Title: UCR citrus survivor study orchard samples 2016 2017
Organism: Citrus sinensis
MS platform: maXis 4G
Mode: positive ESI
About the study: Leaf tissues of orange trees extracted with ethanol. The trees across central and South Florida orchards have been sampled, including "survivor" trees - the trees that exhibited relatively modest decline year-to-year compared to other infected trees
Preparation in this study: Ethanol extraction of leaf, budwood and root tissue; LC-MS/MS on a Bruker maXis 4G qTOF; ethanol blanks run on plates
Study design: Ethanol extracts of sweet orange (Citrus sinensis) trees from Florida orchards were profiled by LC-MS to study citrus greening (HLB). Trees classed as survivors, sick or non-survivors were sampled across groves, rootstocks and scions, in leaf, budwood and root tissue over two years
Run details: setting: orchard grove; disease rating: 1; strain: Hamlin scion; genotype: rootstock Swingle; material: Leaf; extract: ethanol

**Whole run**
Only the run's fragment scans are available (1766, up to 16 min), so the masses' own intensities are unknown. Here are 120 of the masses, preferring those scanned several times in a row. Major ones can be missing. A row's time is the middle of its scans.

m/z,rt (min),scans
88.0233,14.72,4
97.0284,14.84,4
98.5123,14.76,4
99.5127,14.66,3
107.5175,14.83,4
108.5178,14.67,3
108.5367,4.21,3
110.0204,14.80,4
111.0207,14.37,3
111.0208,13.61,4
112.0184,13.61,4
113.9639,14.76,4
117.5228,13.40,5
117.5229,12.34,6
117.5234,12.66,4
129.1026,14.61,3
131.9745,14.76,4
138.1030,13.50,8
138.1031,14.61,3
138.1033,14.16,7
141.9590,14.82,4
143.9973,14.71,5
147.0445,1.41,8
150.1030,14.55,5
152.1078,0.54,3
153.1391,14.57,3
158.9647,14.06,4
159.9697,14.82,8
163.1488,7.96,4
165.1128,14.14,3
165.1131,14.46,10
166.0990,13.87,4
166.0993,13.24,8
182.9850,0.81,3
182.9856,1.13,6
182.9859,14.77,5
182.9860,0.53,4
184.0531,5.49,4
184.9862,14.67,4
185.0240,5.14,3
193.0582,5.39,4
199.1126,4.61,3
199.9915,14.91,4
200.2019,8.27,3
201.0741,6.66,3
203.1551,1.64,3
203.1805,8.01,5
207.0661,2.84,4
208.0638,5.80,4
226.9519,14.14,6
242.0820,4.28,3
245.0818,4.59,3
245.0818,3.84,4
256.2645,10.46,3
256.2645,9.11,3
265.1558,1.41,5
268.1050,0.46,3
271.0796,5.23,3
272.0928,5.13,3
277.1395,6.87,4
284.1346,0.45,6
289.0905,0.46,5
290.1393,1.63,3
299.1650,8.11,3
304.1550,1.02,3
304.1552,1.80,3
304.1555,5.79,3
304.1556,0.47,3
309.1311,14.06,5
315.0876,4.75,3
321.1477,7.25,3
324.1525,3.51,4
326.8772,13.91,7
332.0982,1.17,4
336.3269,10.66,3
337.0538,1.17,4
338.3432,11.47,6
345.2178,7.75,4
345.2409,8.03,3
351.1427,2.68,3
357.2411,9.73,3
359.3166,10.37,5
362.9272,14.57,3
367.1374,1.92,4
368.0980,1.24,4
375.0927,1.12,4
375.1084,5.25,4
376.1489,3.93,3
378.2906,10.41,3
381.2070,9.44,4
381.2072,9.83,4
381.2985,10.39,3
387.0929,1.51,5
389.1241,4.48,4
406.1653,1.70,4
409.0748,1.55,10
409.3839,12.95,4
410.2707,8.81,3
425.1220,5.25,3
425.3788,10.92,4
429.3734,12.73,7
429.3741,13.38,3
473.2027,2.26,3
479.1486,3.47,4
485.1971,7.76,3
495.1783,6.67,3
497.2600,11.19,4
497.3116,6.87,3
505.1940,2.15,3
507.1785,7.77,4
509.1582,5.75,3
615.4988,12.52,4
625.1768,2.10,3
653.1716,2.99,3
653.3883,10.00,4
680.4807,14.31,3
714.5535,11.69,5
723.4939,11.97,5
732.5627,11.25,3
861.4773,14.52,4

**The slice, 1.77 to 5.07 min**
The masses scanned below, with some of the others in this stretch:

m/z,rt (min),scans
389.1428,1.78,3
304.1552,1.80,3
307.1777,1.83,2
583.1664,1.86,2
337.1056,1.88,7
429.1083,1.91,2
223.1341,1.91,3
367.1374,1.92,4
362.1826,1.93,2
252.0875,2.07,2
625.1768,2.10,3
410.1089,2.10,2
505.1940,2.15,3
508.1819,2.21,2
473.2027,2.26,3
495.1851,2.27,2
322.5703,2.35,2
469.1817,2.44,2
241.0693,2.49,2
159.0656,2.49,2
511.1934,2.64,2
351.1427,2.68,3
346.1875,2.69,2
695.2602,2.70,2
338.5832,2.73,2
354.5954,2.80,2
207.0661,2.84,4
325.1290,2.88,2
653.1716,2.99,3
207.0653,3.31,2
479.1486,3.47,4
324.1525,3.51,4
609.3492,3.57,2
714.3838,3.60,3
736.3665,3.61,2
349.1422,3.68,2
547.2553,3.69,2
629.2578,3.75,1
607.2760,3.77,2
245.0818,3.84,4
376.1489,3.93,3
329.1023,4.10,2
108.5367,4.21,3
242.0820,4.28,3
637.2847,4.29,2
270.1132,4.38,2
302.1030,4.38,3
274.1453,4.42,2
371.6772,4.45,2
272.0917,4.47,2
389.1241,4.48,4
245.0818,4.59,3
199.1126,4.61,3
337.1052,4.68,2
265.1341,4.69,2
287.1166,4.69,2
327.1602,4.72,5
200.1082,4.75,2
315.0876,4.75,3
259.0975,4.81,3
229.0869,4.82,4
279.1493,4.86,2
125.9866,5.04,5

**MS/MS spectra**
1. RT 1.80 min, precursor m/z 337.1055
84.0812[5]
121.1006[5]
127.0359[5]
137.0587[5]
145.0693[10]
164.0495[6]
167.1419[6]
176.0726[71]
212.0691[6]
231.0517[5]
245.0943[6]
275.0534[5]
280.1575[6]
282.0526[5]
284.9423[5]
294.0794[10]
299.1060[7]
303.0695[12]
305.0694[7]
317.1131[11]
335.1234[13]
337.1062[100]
Tentative composition C18H18NaO5+. A better scan would help confirm this. Some main peaks are unassigned, so the spectrum may be mixed.

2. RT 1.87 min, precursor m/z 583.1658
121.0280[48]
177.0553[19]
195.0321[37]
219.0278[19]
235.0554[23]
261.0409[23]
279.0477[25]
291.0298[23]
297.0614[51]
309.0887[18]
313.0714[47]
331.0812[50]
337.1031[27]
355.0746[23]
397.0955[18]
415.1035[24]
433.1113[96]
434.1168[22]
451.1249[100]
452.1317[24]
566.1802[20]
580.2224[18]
Ion C26H31O15+, likely [M+H]+ of C26H30O15; structure open.
Annotated peaks: 121.0280 C7H5O2+; 177.0553 C10H9O3+; 219.0278 C11H7O5+; 279.0477 C13H11O7+; 297.0614 C13H13O8+; 309.0887 C22H13O2+; 313.0714 C17H13O6+; 331.0812 C17H15O7+; 397.0955 C14H21O13+; 415.1035 C21H19O9+; 433.1113 C21H21O10+; 451.1249 C21H23O11+; 452.1317 C21H24O11+•

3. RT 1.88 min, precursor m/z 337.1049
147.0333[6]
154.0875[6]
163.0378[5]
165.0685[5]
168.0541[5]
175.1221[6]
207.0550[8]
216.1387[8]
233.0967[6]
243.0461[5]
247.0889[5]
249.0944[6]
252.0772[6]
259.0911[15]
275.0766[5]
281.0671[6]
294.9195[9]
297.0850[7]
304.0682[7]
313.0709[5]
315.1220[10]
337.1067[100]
Tentative composition C18H18NaO5+. A better scan would help confirm this.

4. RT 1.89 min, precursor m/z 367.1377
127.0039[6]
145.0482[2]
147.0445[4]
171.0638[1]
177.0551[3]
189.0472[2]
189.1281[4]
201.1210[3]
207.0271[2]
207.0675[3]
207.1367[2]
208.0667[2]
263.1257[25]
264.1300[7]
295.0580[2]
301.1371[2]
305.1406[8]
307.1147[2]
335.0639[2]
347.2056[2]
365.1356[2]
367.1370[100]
Tentative composition C16H24NaO8+. A better scan would help confirm this.
Annotated peaks: 145.0482 C6H9O4+; 147.0445 C9H7O2+; 171.0638 C8H11O4+; 177.0551 C10H9O3+; 189.1281 C13H17O+; 207.0271 C8H8NaO5+; 207.1367 C13H19O2+; 307.1147 C14H20NaO6+; 367.1370 C16H24NaO8+ (precursor)

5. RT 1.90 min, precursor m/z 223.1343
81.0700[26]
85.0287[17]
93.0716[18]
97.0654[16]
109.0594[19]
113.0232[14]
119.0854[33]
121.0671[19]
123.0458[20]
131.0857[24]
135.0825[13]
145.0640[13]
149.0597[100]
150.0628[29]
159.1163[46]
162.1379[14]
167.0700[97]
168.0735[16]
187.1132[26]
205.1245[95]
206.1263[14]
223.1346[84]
Precursor loses 2 H2O to 187.1132, C4H8 to 167.0700. Small ions: 159.1163 C12H15+, 131.0857 C10H11+, 119.0854 C9H11+, 113.0232 C5H5O3+, 97.0654 C6H9O+, 85.0287 C4H5O2+, 81.0700 C6H9+.

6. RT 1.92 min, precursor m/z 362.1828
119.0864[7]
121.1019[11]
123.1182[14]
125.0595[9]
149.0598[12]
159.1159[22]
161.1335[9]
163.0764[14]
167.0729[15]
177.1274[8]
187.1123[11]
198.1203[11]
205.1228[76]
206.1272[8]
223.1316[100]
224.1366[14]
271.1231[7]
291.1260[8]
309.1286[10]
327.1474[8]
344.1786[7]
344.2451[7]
Ion C16H28NO8+, likely [M+NH4]+ of C16H24O8; structure open.
Annotated peaks: 119.0864 C9H11+; 121.1019 C9H13+; 125.0595 C7H9O2+; 149.0598 C9H9O2+; 159.1159 C12H15+; 167.0729 C12H9N+•; 177.1274 C12H17O+; 187.1123 C13H15O+; 205.1228 C13H17O2+; 223.1316 C13H19O3+

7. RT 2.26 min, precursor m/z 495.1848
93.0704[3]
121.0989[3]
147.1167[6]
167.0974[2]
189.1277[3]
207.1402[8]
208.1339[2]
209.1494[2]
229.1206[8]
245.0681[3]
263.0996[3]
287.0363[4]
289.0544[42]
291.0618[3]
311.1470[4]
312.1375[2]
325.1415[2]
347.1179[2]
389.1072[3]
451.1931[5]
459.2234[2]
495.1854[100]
Ion formula C22H32NaO11+; adduct and structure open.
Annotated peaks: 93.0704 C7H9+; 147.1167 C11H15+; 189.1277 C13H17O+; 287.0363 C9H12NaO9+; 451.1931 C21H32NaO9+; 495.1854 C22H32NaO11+ (precursor)

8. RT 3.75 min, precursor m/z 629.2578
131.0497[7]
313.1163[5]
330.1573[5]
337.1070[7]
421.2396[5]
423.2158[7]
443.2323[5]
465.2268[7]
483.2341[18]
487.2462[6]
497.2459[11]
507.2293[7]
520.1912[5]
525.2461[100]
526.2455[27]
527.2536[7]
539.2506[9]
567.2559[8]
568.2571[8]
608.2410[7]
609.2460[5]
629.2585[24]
Ion C31H42NaO12+, likely [M+Na]+ of C31H42O12; structure open.
Annotated peaks: 131.0497 C9H7O+; 337.1070 C20H17O5+; 487.2462 C29H36NaO5+; 539.2506 C27H39O11+; 567.2559 C30H40NaO9+; 629.2585 C31H42NaO12+ (precursor)

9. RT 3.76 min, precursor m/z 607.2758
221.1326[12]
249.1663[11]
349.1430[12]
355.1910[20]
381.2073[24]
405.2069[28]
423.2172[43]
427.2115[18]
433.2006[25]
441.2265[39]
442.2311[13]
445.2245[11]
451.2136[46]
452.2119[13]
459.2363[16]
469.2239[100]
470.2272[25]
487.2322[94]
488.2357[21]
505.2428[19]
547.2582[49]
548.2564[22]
Appears at about the same time as scan 8, and the two masses fit one molecule, C31H42O12, as [M+Na]+ there and [M+H]+ here. That would make the ion C31H43O12+.
Annotated peaks: 221.1326 C17H17+; 355.1910 C22H27O4+; 381.2073 C24H29O4+; 423.2172 C26H31O5+; 427.2115 C25H31O6+; 441.2265 C26H33O6+; 451.2136 C20H35O11+; 459.2363 C26H35O7+; 469.2239 C27H33O7+; 487.2322 C27H35O8+; 505.2428 C27H37O9+

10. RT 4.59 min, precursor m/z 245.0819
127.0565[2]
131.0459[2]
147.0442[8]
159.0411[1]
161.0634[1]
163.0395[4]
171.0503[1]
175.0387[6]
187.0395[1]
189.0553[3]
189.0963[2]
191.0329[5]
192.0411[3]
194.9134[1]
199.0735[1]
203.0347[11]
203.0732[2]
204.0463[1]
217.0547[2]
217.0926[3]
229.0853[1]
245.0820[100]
Ion C14H13O4+, likely [M+H]+ of C14H12O4; structure open. Likely class: Coumarins and derivatives.
Annotated peaks: 147.0442 C9H7O2+; 163.0395 C9H7O3+; 175.0387 C10H7O3+; 187.0395 C11H7O3+; 189.0553 C11H9O3+; 191.0329 C10H7O4+; 192.0411 C10H8O4+•; 203.0347 C11H7O4+; 245.0820 C14H13O4+ (precursor)

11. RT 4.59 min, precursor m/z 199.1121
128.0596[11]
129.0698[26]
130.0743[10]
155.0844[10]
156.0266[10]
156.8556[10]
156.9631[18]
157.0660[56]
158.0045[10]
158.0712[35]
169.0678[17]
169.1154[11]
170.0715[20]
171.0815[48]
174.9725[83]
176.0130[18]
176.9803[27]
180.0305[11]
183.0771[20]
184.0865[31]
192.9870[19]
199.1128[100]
Ion formula C14H15O+; adduct and structure open. A better scan would help confirm this.

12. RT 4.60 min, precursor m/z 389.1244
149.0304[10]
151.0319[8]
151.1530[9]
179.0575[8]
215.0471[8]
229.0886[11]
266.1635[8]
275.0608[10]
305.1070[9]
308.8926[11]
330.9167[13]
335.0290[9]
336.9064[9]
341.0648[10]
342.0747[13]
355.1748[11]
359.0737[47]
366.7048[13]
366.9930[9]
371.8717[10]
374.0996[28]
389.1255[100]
Tentative composition C20H21O8+.

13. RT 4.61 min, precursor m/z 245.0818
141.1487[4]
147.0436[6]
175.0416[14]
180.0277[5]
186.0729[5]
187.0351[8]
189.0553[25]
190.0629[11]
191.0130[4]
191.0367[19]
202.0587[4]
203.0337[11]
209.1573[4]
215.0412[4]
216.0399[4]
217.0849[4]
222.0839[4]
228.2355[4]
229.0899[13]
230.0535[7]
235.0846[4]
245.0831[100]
Precursor loses CO to 217.0849, C3H6 to 203.0337.

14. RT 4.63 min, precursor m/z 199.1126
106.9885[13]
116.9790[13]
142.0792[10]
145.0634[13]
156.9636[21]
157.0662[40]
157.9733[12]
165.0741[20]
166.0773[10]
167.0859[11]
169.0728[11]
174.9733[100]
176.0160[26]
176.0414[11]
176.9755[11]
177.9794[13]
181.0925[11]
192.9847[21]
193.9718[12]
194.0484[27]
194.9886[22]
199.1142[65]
Precursor loses CH4O to 167.0859.

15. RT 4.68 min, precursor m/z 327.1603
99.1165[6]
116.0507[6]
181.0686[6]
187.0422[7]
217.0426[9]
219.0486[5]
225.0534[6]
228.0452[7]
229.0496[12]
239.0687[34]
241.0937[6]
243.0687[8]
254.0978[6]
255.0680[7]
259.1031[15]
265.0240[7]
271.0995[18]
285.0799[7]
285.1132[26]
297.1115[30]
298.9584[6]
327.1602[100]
Ion C20H23O4+, likely [M+H]+ of C20H22O4; structure open.

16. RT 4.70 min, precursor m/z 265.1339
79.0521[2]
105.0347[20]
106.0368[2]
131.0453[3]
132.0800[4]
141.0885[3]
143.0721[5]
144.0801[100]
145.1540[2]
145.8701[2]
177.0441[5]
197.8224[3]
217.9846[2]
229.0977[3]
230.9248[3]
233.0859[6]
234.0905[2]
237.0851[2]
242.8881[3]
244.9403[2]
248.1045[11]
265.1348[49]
Tentatively N-[2-(1H-indol-3-yl)ethyl]benzamide, O=C(NCCc1c[nH]c2ccccc12)c1ccccc1 (C17H16N2O, [M+H]+). Likely class: Indoles and derivatives. A better scan would help confirm this.
Annotated peaks: 132.0800 C9H10N+; 144.0801 C10H10N+; 265.1348 C17H17N2O+ (precursor)
Candidates for C17H16N2O [M+H]+, with the chance of each: 0.62 N-[2-(1H-indol-3-yl)ethyl]benzamide, O=C(NCCc1c[nH]c2ccccc12)c1ccccc1; 0.04 2-[2-(1H-indol-3-yl)ethyliminomethyl]phenol, Oc1ccccc1C=NCCc1c[nH]c2ccccc12; 0.34 none of these

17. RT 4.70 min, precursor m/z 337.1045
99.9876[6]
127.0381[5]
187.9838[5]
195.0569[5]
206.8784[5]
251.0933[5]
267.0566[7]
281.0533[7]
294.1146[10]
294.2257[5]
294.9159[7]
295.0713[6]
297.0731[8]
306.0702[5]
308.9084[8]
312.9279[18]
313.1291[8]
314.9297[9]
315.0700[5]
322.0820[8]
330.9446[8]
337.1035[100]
Tentative composition C18H18NaO5+. Another ion of the same compound would help confirm this.

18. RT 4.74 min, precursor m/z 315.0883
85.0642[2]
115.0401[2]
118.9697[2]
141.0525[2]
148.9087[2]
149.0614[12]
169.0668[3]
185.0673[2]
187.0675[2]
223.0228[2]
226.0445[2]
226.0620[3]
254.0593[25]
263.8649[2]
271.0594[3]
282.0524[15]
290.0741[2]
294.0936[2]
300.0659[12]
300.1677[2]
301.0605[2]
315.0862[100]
Ion C17H15O6+, likely [M+H]+ of C17H14O6; structure open.

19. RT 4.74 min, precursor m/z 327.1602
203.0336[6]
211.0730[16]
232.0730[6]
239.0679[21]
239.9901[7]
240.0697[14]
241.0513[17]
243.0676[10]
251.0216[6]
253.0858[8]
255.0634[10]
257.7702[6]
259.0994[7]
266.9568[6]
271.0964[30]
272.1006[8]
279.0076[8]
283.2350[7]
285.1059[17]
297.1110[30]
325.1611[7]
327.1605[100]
Ion C20H23O4+, likely [M+H]+ of C20H22O4; structure open.

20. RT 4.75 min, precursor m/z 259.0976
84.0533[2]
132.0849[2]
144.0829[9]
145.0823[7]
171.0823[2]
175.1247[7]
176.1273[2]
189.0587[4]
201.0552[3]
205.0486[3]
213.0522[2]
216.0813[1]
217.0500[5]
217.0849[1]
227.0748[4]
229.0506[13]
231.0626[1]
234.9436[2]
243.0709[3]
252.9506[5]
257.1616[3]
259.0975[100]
Ion C15H15O4+, likely [M+H]+ of C15H14O4; structure open.

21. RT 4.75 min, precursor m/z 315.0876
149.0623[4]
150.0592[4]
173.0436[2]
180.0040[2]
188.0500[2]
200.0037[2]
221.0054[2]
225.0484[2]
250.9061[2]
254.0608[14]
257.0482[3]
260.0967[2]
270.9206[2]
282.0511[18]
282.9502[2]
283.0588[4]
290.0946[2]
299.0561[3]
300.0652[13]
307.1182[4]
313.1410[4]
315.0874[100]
Ion C17H15O6+, likely [M+H]+ of C17H14O6; structure open.

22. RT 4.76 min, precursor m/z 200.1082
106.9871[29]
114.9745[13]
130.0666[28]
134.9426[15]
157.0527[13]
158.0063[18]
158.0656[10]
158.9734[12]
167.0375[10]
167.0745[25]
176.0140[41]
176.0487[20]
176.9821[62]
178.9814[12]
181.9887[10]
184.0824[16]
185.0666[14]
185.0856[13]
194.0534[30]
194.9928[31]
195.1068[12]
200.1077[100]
Tentative composition C13H14NO+. A better scan would help confirm this. Some main peaks are unassigned, so the spectrum may be mixed.

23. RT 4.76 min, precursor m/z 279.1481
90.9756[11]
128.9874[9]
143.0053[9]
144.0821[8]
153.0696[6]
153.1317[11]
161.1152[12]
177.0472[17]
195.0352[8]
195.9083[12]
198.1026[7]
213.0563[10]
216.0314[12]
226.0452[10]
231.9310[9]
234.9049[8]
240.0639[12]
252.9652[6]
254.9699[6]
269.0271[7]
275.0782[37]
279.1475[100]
Tentative composition C18H19N2O+. A better scan would help confirm this. Some main peaks are unassigned, so the spectrum may be mixed.

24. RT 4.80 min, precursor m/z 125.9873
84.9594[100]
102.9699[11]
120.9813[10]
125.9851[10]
Likely calcium adduct ion: CaC3H4NO2+.

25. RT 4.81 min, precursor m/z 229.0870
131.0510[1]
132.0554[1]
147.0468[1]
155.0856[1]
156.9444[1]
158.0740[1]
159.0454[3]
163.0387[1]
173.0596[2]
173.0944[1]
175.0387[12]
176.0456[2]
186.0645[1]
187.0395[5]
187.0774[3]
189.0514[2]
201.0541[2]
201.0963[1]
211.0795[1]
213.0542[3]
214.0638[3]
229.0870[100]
Ion C14H13O3+, likely [M+H]+ of C14H12O3; structure open. Likely class: Coumarins and derivatives. A better scan would help confirm this.
Annotated peaks: 155.0856 C12H11+; 163.0387 C9H7O3+; 173.0596 C11H9O2+; 175.0387 C10H7O3+; 176.0456 C10H8O3+•; 187.0395 C11H7O3+; 201.0541 C12H9O3+; 213.0542 C13H9O3+; 229.0870 C14H13O3+ (precursor)
Candidates for C14H12O3 [M+H]+, with the chance of each: 0.08 Seselin, CC1(C)C=Cc2c(ccc3ccc(=O)oc23)O1; 0.07 angenomalin, C=C(C)C1Cc2c(ccc3ccc(=O)oc23)O1; 0.85 none of these

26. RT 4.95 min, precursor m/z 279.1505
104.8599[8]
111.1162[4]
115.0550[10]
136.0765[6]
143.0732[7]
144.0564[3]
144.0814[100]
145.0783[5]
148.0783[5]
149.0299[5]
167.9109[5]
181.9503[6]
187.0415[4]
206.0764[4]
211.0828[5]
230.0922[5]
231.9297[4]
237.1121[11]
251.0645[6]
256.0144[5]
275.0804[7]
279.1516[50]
Ion C18H19N2O+, likely [M+H]+ of C18H18N2O; structure open. Likely class: Indoles and derivatives.
Annotated peaks: 115.0550 C9H7+; 136.0765 C8H10NO+; 144.0814 C10H10N+; 279.1516 C18H19N2O+ (precursor)

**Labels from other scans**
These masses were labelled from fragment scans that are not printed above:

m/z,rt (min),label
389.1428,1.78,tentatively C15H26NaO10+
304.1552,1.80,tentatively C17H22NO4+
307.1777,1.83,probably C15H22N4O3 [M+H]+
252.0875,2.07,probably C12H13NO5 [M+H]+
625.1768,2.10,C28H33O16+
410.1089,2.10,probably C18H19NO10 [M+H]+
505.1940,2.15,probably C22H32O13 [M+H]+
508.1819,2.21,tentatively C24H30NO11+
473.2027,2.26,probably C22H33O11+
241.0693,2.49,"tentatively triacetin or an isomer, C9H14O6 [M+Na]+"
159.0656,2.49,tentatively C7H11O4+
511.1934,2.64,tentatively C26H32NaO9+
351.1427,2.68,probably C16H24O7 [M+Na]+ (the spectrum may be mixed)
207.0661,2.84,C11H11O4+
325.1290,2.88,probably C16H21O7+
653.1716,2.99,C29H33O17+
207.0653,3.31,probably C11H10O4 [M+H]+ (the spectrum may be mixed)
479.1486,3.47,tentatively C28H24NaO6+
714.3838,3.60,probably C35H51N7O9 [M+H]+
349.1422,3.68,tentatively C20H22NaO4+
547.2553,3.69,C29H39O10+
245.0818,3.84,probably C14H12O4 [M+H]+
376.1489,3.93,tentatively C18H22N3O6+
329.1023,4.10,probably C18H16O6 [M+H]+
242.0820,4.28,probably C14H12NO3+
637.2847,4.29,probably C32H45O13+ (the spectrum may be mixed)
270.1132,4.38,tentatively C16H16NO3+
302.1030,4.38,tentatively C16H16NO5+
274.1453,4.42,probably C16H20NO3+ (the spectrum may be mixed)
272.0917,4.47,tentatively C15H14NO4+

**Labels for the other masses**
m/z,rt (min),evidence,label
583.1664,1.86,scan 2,probably C26H30O15 [M+H]+
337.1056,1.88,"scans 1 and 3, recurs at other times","tentatively C18H18NaO5+ (the spectrum may be mixed) (perhaps background, or a peak's tail)"
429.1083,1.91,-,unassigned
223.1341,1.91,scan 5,unassigned
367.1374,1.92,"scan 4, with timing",probably [M+Na]+ of the molecule that gives 362.1826 (C16H24O8)
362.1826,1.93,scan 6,probably C16H24O8 [M+NH4]+
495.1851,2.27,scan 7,C22H32NaO11+
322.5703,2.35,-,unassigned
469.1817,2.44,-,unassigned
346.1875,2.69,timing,probably [M+NH4]+ of the molecule that gives 351.1427 (C16H24O7)
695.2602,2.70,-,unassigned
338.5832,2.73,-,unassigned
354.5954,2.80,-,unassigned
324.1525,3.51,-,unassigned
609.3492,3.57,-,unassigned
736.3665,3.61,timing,probably [M+Na]+ of the molecule that gives 714.3838 (C35H51N7O9)
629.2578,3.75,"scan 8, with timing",probably [M+Na]+ of the molecule that gives 607.2760 (C31H42O12)
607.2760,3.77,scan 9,probably C31H42O12 [M+H]+
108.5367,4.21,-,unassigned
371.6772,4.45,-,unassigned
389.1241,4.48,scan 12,tentatively C20H21O8+
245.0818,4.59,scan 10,probably C14H12O4 [M+H]+
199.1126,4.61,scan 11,probably C14H15O+
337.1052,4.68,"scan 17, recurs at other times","tentatively C18H18NaO5+ (perhaps background, or a peak's tail)"
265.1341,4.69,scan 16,"tentatively N-[2-(1H-indol-3-yl)ethyl]benzamide, C17H16N2O [M+H]+"
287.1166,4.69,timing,probably [M+Na]+ of the molecule that gives 265.1341 (tentatively N-[2-(1H-indol-3-yl)ethyl]benzamide)
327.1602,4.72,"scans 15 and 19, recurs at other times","probably C20H22O4 [M+H]+ (perhaps background, or a peak's tail)"
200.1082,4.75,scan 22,tentatively C13H14NO+ (the spectrum may be mixed)
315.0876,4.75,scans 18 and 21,probably C17H14O6 [M+H]+
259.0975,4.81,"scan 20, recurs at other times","probably C15H14O4 [M+H]+ (perhaps background, or a peak's tail)"
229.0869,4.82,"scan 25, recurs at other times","probably C14H12O3 [M+H]+ (perhaps background, or a peak's tail)"
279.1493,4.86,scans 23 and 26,probably C18H18N2O [M+H]+
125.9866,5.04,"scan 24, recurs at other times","probably a calcium adduct ion (perhaps background, or a peak's tail)"

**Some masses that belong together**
- At 1.93 min, 2 masses probably come from one molecule, C16H24O8: 362.1826 [M+NH4]+ and 367.1374 [M+Na]+.
- At 2.68 min, 2 masses probably come from one molecule, C16H24O7: 351.1427 [M+Na]+ and 346.1875 [M+NH4]+.
- At 3.60 min, 2 masses probably come from one molecule, C35H51N7O9: 714.3838 [M+H]+ and 736.3665 [M+Na]+.
- At 3.77 min, 2 masses probably come from one molecule, C31H42O12: 607.2760 [M+H]+ and 629.2578 [M+Na]+.
- At 4.69 min, 2 masses probably come from one molecule, tentatively N-[2-(1H-indol-3-yl)ethyl]benzamide (C17H16N2O): 265.1341 [M+H]+ and 287.1166 [M+Na]+.